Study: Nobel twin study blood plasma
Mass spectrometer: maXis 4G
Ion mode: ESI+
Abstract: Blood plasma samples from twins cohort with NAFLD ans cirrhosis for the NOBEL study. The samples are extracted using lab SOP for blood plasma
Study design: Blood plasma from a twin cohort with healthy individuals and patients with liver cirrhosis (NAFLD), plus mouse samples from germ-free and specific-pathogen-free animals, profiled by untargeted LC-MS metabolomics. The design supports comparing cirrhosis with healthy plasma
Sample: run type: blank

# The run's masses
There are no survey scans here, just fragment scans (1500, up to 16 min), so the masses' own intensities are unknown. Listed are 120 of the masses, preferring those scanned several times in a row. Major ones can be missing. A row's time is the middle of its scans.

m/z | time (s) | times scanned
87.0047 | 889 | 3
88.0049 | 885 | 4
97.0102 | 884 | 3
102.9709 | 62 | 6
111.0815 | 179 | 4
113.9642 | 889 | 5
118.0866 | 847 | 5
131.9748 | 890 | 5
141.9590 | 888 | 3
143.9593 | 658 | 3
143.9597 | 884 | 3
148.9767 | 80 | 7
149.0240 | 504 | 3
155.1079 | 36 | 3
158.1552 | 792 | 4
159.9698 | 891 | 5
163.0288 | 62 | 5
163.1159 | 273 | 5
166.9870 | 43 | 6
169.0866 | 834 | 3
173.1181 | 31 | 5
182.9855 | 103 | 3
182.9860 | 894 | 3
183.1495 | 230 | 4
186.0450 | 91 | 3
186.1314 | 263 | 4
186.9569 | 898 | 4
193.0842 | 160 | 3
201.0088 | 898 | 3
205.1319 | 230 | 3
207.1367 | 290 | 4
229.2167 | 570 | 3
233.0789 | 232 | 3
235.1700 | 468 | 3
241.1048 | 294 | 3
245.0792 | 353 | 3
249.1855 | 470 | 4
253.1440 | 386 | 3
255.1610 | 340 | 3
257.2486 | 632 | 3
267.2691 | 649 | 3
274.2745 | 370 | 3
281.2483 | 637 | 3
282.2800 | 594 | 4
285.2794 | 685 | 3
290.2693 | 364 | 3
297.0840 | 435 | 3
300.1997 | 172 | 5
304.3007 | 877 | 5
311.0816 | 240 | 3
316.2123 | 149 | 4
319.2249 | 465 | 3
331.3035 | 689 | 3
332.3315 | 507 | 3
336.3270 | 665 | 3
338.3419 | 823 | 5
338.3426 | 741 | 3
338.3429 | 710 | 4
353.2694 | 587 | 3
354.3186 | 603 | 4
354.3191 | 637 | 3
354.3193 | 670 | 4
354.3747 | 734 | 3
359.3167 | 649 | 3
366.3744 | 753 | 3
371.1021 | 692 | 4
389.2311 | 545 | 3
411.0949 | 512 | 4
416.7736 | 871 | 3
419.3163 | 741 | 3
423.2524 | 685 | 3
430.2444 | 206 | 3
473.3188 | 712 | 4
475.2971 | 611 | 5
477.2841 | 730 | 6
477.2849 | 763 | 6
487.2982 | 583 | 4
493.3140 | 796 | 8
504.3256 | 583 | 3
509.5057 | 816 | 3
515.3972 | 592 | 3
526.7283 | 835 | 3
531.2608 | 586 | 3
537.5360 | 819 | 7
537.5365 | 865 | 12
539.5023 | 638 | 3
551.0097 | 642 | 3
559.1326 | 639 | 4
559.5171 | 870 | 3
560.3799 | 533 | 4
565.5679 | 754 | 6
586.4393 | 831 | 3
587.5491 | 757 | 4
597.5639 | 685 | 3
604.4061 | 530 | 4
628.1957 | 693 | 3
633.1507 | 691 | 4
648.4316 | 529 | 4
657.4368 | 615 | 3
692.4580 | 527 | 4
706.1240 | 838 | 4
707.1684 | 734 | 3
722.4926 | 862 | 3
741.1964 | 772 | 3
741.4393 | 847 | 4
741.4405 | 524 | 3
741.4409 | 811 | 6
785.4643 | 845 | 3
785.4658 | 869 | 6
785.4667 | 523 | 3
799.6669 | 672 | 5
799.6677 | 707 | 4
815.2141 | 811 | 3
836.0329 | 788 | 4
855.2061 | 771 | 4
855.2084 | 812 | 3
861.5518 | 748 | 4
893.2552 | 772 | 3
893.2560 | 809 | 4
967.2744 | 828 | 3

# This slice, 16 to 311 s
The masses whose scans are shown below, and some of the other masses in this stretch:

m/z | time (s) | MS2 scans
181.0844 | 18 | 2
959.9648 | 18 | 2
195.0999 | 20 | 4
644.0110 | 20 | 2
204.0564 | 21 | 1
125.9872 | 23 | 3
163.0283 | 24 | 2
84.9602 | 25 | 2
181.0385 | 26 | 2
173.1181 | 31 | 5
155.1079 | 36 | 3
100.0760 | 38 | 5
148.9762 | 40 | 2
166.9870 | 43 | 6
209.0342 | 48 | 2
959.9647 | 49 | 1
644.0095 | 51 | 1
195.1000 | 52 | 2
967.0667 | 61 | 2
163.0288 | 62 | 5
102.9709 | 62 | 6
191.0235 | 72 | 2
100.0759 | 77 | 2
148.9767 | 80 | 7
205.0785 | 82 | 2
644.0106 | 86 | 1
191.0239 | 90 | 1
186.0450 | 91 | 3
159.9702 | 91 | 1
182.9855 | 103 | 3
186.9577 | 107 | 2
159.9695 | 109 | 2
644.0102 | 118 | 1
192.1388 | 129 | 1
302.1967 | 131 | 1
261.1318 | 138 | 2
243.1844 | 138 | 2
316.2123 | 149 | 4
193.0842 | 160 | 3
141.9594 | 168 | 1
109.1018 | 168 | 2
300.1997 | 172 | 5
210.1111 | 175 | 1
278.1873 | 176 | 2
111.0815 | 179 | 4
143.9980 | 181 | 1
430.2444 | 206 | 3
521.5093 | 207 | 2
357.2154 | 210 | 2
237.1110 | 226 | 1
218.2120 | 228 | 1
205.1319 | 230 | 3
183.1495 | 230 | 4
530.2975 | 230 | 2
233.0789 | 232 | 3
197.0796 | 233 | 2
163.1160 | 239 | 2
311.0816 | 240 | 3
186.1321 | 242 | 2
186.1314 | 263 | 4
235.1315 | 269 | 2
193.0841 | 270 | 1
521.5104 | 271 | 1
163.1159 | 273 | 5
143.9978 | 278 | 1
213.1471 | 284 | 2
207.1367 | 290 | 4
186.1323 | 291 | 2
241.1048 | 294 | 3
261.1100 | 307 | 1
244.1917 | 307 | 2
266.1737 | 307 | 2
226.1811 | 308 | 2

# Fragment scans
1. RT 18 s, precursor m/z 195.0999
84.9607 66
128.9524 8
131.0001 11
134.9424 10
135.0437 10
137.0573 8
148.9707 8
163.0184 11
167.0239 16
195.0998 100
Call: Best ion formula, uncertain: C9H16NaO3+. This scan alone may not settle the call.

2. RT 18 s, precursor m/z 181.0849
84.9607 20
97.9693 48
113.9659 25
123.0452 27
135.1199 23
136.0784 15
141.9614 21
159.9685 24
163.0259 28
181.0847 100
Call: Best ion formula, uncertain: C10H13O3+. This spectrum alone may not be enough to confirm it. Much of the strong signal is not assigned to this ion.

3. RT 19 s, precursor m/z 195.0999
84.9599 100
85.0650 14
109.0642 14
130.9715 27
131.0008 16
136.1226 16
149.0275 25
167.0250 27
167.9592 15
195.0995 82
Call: Best ion formula, uncertain: C9H16NaO3+. This scan alone may not settle the call. Much of the strong signal is not assigned to this ion.

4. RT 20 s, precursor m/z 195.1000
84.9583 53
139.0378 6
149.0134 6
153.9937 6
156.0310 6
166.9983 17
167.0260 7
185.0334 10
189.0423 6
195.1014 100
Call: Precursor loses C4H8 to 139.0378. No formula scored well. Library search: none.

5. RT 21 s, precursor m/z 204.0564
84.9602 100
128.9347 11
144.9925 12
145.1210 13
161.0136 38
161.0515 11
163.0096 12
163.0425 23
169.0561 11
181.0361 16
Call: Precursor loses HNCO to 161.0515. No formula scored well. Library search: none.

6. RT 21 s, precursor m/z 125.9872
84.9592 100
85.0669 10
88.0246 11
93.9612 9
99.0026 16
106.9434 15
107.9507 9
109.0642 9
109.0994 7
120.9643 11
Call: Reads as inorganic or metal-containing ion. This scan alone may not settle the call. Estimated probability 0.59.

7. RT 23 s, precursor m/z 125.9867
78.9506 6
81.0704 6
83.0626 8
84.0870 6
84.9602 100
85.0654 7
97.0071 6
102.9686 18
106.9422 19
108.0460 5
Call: Reads as calcium adduct ion (CaC3H4NO2+). This scan alone may not settle the call. Estimated probability 0.87.

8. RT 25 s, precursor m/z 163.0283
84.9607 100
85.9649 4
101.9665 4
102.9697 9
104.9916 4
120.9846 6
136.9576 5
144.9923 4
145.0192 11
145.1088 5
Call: Reads as inorganic or metal-containing ion. Estimated probability 0.80.

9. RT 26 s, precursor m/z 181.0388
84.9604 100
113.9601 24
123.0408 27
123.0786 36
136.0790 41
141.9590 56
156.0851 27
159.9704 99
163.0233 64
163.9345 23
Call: Reads as inorganic or metal-containing ion. This scan alone may not settle the call. Estimated probability 0.78.

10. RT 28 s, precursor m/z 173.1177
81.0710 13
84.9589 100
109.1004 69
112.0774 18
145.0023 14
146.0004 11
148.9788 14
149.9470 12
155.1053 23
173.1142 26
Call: Likely formula C9H16O3 ([M+H]+, ion C9H17O3+).

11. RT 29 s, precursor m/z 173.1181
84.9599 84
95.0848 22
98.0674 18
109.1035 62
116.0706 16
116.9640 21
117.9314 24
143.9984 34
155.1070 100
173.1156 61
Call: Precursor loses H2O to 155.1070. Low-mass fragments fit 155.1070 C9H15O2+, 95.0848 C7H11+. No formula scored well. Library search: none.

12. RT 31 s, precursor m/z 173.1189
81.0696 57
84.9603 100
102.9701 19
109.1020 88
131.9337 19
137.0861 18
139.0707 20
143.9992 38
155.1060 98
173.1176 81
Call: Precursor loses CH2O2 + H2O to 109.1020. Low-mass fragments fit 109.1020 C8H13+, 81.0696 C6H9+. No formula scored well. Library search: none.

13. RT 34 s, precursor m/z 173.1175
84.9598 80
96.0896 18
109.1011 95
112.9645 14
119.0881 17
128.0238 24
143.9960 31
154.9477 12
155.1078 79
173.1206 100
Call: Precursor loses H2O to 155.1078, CH2O2 + H2O to 109.1011. Low-mass fragments fit 109.1011 C8H13+. No formula scored well. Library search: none.

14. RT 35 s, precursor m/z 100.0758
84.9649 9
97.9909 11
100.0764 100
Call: The ion is C5H10NO+. This scan alone may not settle the call.

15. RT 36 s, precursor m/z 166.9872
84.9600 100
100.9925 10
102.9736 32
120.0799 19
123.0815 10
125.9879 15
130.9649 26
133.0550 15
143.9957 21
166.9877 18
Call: Reads as inorganic or metal-containing ion. Estimated probability 0.80.

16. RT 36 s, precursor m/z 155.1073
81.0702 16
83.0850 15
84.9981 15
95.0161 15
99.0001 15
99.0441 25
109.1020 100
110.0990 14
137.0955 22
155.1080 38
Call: The ion is C9H15O2+. Estimated probability 0.95.
Peak formulas, by exact mass: 155.1080 C9H15O2+ (precursor); 137.0955 C9H13O+ (H2O lost); 109.1020 C8H13+ (CH2O2 lost); 99.0441 C5H7O2+ (C4H8 lost); 83.0850 C6H11+ (C3H4O2 lost); 81.0702 C6H9+ (C3H6O2 lost)

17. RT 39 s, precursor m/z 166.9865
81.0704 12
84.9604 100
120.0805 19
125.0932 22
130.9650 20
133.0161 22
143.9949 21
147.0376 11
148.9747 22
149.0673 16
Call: Reads as inorganic or metal-containing ion. This scan alone may not settle the call. Estimated probability 0.78.

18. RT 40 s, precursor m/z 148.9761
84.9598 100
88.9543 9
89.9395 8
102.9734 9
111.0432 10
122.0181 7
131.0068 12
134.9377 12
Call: Reads as iron adduct ion (FeC2H7NO3+). This scan alone may not settle the call. Estimated probability 0.94.

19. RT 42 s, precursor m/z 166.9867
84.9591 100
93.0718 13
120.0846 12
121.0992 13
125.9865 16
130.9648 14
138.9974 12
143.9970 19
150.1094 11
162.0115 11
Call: Reads as inorganic or metal-containing ion. This scan alone may not settle the call. Estimated probability 0.78.

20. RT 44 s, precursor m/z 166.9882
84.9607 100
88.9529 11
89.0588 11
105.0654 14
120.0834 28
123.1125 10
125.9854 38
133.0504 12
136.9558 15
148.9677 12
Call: Reads as inorganic or metal-containing ion. This scan alone may not settle the call. Estimated probability 0.73.

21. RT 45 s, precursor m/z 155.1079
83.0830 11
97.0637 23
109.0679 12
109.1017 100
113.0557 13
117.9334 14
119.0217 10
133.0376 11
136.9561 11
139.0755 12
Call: Precursor loses CH2O2 to 109.1017. Low-mass fragments fit 109.1017 C8H13+. No formula scored well. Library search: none.

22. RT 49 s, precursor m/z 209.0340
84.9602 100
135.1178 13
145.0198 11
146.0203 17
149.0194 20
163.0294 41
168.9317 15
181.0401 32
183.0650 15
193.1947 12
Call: Precursor loses CO to 181.0401, CH2O2 to 163.0294. No formula scored well. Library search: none.

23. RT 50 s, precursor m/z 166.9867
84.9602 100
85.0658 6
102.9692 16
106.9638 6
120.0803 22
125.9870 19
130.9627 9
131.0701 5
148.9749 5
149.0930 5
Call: Reads as inorganic or metal-containing ion. Estimated probability 0.80.

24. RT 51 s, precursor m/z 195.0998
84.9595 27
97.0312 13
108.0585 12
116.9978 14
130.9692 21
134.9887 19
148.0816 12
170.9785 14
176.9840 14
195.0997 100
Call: Best ion formula, uncertain: C9H16NaO3+. Another ion of the same compound would help confirm this. Much of the strong signal is not assigned to this ion.

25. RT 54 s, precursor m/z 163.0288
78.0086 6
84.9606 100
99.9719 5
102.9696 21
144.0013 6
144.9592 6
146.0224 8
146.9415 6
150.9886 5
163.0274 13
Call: Reads as inorganic or metal-containing ion. Estimated probability 0.80.

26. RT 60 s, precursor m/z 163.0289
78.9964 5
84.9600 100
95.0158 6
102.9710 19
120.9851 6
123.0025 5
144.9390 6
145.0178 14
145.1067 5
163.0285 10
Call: Reads as inorganic or metal-containing ion. Estimated probability 0.80.

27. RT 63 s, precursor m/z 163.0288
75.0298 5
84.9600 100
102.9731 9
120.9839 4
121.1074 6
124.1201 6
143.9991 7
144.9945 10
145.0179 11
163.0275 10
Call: Reads as inorganic or metal-containing ion. Estimated probability 0.80.

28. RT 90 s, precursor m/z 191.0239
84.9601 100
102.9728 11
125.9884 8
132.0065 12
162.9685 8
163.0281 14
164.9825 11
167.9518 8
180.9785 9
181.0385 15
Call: Precursor loses CO to 163.0281. No formula scored well. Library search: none.

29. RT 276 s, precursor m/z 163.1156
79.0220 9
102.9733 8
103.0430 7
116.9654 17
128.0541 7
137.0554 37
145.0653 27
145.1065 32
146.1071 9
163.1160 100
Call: Best ion formula, uncertain: C8H19OS+. This scan alone may not settle the call.

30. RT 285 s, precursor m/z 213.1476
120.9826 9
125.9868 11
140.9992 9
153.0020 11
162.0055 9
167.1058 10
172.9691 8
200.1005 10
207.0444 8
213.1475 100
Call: Best ion formula, uncertain: C12H21O3+. This scan alone may not settle the call.

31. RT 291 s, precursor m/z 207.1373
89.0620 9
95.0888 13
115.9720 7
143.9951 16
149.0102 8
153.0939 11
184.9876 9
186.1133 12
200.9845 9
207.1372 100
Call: Best ion formula, uncertain: C13H19O2+. May be an in-source fragment.

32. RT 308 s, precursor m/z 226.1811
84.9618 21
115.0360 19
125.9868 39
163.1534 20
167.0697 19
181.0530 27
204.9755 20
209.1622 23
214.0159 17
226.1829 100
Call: No formula scored well. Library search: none.

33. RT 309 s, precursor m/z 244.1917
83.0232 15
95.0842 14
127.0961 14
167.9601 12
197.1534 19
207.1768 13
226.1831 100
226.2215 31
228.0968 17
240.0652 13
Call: Best ion formula, uncertain: C13H26NO3+. Much of the strong signal is not assigned to this ion.

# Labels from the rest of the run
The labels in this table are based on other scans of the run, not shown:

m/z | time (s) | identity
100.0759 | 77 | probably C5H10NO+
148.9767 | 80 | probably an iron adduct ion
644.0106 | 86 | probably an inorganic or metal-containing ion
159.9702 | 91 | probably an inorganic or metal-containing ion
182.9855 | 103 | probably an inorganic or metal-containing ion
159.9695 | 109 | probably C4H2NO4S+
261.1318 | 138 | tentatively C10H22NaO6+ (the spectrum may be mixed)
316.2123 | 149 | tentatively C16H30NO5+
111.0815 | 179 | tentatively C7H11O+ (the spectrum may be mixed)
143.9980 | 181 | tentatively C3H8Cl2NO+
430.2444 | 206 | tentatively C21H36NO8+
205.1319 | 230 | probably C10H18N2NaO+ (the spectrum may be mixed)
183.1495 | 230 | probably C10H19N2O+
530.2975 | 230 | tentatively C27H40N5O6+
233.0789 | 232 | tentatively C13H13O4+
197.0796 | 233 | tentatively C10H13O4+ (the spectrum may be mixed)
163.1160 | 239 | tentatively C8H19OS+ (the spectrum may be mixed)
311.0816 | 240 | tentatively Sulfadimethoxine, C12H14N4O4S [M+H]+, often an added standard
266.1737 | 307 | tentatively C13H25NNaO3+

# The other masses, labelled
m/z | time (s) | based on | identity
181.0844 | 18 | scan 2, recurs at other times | tentatively C10H13O3+ (the spectrum may be mixed) (perhaps background, or a peak's tail)
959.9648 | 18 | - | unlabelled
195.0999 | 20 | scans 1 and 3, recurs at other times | tentatively C9H16NaO3+ (perhaps background, or a peak's tail)
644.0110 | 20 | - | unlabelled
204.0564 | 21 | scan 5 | unlabelled
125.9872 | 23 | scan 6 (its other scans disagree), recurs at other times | probably an inorganic or metal-containing ion (perhaps background, or a peak's tail)
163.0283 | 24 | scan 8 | probably an inorganic or metal-containing ion
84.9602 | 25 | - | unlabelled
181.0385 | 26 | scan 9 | probably an inorganic or metal-containing ion
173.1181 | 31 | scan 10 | probably C9H16O3 [M+H]+
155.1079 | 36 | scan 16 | C9H15O2+
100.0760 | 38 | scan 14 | probably C5H10NO+
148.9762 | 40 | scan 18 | probably an iron adduct ion
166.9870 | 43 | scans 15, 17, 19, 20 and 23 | probably an inorganic or metal-containing ion
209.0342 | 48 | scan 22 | unlabelled
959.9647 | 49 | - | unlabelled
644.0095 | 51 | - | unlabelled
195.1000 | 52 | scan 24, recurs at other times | tentatively C9H16NaO3+ (the spectrum may be mixed) (perhaps background, or a peak's tail)
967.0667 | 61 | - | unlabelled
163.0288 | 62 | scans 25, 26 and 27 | probably an inorganic or metal-containing ion
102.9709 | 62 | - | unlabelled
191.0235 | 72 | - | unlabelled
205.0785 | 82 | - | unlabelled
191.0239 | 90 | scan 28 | unlabelled
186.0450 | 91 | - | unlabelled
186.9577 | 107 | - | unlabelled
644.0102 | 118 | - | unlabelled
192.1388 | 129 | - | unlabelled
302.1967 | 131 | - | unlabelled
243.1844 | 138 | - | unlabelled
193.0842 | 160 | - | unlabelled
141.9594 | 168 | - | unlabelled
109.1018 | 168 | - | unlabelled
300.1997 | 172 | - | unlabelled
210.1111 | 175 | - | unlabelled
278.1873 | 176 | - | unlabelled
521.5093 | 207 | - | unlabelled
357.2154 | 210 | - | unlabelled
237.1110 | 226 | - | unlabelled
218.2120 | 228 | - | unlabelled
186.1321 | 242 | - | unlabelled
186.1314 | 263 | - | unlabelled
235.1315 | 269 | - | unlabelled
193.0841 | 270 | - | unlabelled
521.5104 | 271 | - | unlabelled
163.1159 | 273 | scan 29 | tentatively C8H19OS+
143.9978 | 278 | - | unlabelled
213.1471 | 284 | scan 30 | tentatively C12H21O3+
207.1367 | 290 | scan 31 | tentatively C13H19O2+
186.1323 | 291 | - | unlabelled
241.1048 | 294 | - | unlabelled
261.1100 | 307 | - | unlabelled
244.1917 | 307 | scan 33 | tentatively C13H26NO3+ (the spectrum may be mixed)
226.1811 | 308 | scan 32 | unlabelled